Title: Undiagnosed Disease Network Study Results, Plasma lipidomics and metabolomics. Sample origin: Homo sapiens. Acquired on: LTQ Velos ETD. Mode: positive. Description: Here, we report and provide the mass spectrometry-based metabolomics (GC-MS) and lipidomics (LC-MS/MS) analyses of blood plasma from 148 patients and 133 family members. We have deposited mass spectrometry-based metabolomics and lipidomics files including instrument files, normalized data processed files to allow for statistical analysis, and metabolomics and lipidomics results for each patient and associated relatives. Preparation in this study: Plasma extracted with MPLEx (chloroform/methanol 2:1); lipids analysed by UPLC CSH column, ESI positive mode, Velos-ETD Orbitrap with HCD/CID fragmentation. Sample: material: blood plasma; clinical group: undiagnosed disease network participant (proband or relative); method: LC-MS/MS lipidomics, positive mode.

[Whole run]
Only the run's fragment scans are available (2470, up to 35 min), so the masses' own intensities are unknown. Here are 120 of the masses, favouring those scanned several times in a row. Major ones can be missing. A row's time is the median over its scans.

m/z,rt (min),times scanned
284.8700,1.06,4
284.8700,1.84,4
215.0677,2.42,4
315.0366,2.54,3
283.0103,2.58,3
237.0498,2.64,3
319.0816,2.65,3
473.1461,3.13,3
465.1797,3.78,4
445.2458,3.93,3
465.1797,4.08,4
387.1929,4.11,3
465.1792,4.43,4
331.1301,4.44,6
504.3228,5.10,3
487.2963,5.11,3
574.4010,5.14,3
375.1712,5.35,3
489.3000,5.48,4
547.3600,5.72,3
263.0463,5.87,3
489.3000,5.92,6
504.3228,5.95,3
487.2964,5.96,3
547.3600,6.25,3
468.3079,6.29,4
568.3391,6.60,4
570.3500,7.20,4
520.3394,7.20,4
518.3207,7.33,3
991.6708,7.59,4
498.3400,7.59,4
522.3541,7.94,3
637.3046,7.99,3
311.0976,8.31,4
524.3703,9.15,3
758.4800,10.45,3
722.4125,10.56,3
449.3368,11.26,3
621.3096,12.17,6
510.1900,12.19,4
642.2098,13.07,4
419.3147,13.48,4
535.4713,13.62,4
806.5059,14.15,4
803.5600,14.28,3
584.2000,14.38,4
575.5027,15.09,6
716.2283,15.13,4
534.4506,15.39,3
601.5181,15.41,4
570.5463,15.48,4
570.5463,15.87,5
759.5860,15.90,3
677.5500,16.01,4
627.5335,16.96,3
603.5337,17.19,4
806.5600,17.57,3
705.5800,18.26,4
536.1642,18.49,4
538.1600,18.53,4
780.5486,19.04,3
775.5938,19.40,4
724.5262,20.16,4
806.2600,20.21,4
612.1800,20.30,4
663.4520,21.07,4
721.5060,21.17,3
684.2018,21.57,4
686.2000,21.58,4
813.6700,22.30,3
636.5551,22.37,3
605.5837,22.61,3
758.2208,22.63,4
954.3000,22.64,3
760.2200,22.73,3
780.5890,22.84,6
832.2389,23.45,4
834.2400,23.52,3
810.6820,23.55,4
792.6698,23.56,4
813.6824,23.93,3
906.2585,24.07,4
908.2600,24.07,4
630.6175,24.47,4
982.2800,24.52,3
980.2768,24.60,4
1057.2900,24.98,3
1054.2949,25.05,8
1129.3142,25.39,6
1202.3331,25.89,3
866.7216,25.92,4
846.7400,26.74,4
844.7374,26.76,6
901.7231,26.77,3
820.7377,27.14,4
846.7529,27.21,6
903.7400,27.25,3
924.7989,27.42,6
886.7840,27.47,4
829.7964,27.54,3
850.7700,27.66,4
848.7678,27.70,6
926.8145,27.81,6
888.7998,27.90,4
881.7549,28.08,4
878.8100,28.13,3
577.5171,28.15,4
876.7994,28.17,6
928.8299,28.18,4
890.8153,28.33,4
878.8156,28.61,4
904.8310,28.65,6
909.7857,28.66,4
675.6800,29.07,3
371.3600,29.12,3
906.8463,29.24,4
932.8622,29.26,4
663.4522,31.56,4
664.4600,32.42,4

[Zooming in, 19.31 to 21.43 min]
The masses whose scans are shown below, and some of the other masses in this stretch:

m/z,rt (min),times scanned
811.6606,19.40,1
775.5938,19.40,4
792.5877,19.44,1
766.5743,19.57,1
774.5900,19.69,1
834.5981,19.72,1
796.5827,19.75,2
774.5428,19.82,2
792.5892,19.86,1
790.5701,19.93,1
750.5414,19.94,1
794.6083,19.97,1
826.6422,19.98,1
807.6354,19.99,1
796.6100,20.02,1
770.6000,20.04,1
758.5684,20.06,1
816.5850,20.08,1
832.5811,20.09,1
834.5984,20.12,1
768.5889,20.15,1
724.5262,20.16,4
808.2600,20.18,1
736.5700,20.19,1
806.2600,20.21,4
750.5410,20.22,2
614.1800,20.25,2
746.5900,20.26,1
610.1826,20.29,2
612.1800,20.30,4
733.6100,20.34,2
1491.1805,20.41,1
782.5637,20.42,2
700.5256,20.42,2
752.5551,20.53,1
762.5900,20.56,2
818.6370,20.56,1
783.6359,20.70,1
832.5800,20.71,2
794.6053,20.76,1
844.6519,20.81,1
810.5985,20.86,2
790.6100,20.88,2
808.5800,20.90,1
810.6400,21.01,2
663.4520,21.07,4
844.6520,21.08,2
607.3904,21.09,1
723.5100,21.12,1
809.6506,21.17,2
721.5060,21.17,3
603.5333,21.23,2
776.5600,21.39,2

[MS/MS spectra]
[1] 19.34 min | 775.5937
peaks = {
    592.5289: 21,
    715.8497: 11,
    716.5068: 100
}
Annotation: Best ion formula, uncertain: C42H84N2O8P+.

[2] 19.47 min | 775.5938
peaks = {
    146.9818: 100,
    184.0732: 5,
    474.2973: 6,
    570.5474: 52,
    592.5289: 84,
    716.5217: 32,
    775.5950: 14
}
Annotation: Neutral losses: C3H9N to 716.5217. Best ion formula, uncertain: C42H84N2O8P+. A better scan would help confirm this.

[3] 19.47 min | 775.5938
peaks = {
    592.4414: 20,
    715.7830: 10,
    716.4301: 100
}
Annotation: Best ion formula, uncertain: C42H84N2O8P+. A better scan would help confirm this. Some main peaks are unassigned, so the spectrum may be mixed.

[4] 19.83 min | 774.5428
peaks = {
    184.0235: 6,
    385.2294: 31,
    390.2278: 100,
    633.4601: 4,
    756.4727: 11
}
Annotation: Composition C45H77NO7P+; not identified further. A better scan would help confirm this.

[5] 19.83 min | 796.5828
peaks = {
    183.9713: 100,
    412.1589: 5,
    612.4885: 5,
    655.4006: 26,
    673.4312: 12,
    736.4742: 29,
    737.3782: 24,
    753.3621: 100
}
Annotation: Best ion formula, uncertain: C45H83NO8P+. A better scan would help confirm this. Some main peaks are unassigned, so the spectrum may be mixed.

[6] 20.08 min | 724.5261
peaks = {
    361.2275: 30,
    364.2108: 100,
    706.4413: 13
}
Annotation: Best ion formula, uncertain: C41H75NO7P+.

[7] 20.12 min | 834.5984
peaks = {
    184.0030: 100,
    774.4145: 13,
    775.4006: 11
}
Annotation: A weak lead: PC 40:6, C48H84NO8P, [M+H]+.

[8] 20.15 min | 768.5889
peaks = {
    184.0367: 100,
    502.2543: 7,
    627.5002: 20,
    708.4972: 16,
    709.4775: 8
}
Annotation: Ion C44H83NO7P+, likely [M+H]+ of C44H82NO7P; structure open. Likely class: Glycerophospholipids.

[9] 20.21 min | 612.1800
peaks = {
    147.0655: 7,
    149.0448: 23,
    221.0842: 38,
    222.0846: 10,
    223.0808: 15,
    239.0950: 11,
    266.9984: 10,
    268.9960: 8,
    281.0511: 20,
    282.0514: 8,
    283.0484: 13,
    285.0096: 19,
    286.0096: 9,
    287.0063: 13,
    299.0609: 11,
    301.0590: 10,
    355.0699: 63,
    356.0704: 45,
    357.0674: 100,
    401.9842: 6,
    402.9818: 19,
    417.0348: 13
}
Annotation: Low-mass fragments fit 149.0448 C5H9O5+, 147.0655 C6H11O4+.

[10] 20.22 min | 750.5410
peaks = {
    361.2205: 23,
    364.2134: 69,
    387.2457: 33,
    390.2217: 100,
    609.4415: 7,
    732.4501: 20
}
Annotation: Best ion formula, uncertain: C43H77NO7P+. A better scan would help confirm this.

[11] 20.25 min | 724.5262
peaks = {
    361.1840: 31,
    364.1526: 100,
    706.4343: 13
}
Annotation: Best ion formula, uncertain: C41H75NO7P+. Likely class: Glycerophospholipids. A better scan would help confirm this.

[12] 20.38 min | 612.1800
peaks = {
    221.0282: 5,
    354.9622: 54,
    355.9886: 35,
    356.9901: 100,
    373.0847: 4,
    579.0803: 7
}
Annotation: Likely siloxane background ion. A better scan would help confirm this.

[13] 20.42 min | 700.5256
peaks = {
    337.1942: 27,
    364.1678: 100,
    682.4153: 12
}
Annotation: Best ion formula, uncertain: C39H75NO7P+. Likely class: Glycerophospholipids. A better scan would help confirm this.

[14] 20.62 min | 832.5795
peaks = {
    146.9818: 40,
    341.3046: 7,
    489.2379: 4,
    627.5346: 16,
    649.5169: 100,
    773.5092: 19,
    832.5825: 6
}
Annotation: Neutral losses: C3H9N to 773.5092. Fragment formulas: 773.5092 C43H75NaO8P+, 627.5346 C41H71O4+, 489.2379 C25H39NaO6P+, 341.3046 C21H41O3+, 146.9818 C2H5NaO4P+. A weak lead: PC 38:4, C46H84NO8P, [M+Na]+.

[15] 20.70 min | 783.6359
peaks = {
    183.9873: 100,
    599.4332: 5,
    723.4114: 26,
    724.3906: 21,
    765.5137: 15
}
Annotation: Best ion formula, uncertain: C45H88N2O6P+. A better scan would help confirm this.

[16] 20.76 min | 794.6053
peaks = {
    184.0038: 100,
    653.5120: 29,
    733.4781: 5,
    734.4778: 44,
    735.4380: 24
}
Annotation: Likely the lipid PC 38:3 (C46H86NO8P, [M+H-H2O]+). A better scan would help confirm this.

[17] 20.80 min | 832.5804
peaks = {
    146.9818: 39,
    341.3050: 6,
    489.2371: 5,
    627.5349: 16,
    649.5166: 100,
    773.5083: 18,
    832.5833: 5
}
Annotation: Neutral losses: C3H9N to 773.5083. Fragments: 773.5083 C43H75NaO8P+, 146.9818 C2H5NaO4P+. A weak lead: PC 38:4, C46H84NO8P, [M+Na]+.

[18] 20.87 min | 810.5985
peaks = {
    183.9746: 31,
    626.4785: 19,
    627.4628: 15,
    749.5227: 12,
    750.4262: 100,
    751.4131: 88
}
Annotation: Best ion formula, uncertain: C46H85NO8P+. A better scan would help confirm this. Some main peaks are unassigned, so the spectrum may be mixed.

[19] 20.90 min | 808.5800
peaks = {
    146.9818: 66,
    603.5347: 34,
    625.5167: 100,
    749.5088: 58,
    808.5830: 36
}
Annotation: Neutral losses: C3H9N to 749.5088. Assigned ions: 749.5088 C41H75NaO8P+, 603.5347 C39H71O4+, 146.9818 C2H5NaO4P+. Best ion formula, uncertain: C44H84NNaO8P+. Likely class: Glycerophospholipids.

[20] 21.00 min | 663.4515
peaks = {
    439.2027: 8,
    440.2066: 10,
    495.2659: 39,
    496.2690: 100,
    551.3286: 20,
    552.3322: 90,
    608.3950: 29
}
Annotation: Peaks explained: 551.3286 C34H48O4P+, 495.2659 C30H40O4P+, 439.2027 C26H32O4P+. Likely Tris(2,4-di-tert-butylphenyl)phosphate, CC(C)(C)c1ccc(OP(=O)(Oc2ccc(C(C)(C)C)cc2C(C)(C)C)Oc2ccc(C(C)(C)C)cc2C(C)(C)C)c(C(C)(C)C)c1 (C42H63O4P, [M+H]+).

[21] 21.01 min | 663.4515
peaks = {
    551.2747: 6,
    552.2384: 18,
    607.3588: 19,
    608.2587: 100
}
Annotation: Composition C42H64O4P+; not identified further. A better scan would help confirm this. Some main peaks are unassigned, so the spectrum may be mixed.

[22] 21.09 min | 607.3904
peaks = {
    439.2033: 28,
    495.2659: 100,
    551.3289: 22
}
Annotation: Neutral losses: C4H8 to 551.3289. Peaks explained: 495.2659 C30H40O4P+, 439.2033 C26H32O4P+. Ion C38H56O4P+, likely [M+H]+ of C38H55O4P; structure open. Likely class: Organic phosphoric acids and derivatives.
Candidates for C38H55O4P [M+H]+, with the chance of each: 0.16 CC(C)(C)c1ccc(OP(=O)(Oc2ccc(C(C)(C)C)cc2C(C)(C)C)Oc2ccc(C(C)(C)C)cc2C(C)(C)C)cc1 (in silico); 0.04 (2-tert-butylphenyl) bis(2,4-ditert-butylphenyl) phosphate, CC(C)(C)c1ccc(OP(=O)(Oc2ccccc2C(C)(C)C)Oc2ccc(C(C)(C)C)cc2C(C)(C)C)c(C(C)(C)C)c1; 0.80 not listed

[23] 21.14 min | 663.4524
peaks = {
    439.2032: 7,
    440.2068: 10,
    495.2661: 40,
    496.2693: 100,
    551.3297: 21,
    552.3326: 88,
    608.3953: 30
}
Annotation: Fragments: 551.3297 C34H48O4P+, 495.2661 C30H40O4P+, 439.2032 C26H32O4P+. Likely Tris(2,4-di-tert-butylphenyl)phosphate, CC(C)(C)c1ccc(OP(=O)(Oc2ccc(C(C)(C)C)cc2C(C)(C)C)Oc2ccc(C(C)(C)C)cc2C(C)(C)C)c(C(C)(C)C)c1 (C42H63O4P, [M+H]+).

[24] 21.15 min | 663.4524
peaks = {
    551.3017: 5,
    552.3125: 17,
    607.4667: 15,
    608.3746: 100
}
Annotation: Composition C42H64O4P+; not identified further. A better scan would help confirm this. Some main peaks are unassigned, so the spectrum may be mixed.

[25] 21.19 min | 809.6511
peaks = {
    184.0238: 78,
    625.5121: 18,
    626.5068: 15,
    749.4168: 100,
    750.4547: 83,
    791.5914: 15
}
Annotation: Best ion formula, uncertain: C47H90N2O6P+. A better scan would help confirm this. Some main peaks are unassigned, so the spectrum may be mixed.

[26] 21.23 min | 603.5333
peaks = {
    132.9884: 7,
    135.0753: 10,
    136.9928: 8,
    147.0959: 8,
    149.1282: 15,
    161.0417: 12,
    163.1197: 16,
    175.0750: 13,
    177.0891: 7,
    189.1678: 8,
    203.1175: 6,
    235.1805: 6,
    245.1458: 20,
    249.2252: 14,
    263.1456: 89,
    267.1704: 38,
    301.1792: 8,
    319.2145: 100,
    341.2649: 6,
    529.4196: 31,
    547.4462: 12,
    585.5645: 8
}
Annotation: Composition C39H71O4+; not identified further. A better scan would help confirm this. Some main peaks are unassigned, so the spectrum may be mixed.

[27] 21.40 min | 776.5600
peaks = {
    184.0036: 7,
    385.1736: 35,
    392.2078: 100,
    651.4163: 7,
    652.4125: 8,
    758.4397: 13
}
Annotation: Composition C45H79NO7P+; not identified further. A better scan would help confirm this.

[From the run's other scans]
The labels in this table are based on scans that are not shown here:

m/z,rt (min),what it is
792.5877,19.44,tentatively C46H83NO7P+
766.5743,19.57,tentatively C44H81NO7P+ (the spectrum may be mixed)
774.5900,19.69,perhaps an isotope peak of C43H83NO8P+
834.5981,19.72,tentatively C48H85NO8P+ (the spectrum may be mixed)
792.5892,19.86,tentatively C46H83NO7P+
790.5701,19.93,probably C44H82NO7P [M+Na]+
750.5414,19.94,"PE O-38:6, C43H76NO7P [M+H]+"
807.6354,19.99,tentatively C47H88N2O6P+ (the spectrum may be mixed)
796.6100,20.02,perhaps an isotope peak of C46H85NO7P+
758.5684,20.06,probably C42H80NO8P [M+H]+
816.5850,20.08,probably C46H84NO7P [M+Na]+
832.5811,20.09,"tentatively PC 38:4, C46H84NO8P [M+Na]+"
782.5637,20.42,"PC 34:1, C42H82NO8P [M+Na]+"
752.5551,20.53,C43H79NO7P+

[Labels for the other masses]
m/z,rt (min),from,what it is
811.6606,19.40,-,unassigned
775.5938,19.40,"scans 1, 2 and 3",tentatively C42H84N2O8P+
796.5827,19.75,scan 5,tentatively C45H83NO8P+ (the spectrum may be mixed)
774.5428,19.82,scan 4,probably C45H77NO7P+
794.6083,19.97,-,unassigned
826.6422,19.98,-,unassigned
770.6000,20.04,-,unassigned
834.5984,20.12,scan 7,"tentatively PC 40:6, C48H84NO8P [M+H]+"
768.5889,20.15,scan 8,probably C44H82NO7P [M+H]+
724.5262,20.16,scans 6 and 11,tentatively C41H75NO7P+
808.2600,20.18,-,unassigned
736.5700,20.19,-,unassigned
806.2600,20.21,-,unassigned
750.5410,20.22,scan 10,tentatively C43H77NO7P+
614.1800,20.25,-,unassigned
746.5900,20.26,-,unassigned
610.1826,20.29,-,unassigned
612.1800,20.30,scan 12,probably a siloxane background ion
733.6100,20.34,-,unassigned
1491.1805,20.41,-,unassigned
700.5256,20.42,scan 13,tentatively C39H75NO7P+
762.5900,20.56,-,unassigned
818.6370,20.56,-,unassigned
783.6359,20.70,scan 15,tentatively C45H88N2O6P+
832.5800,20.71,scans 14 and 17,"tentatively PC 38:4, C46H84NO8P [M+Na]+"
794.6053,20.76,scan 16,"likely PC 38:3, C46H86NO8P [M+H-H2O]+"
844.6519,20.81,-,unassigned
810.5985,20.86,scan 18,tentatively C46H85NO8P+ (the spectrum may be mixed)
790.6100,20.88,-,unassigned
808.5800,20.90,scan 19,tentatively C44H84NNaO8P+
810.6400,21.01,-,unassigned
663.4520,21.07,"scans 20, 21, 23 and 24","likely Tris(2,4-di-tert-butylphenyl)phosphate, C42H63O4P [M+H]+, usually a lab contaminant"
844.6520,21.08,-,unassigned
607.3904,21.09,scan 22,probably C38H55O4P [M+H]+
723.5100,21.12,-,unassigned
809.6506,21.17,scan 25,tentatively C47H90N2O6P+ (the spectrum may be mixed)
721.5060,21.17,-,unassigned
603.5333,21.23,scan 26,probably C39H71O4+ (the spectrum may be mixed)
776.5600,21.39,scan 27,probably C45H79NO7P+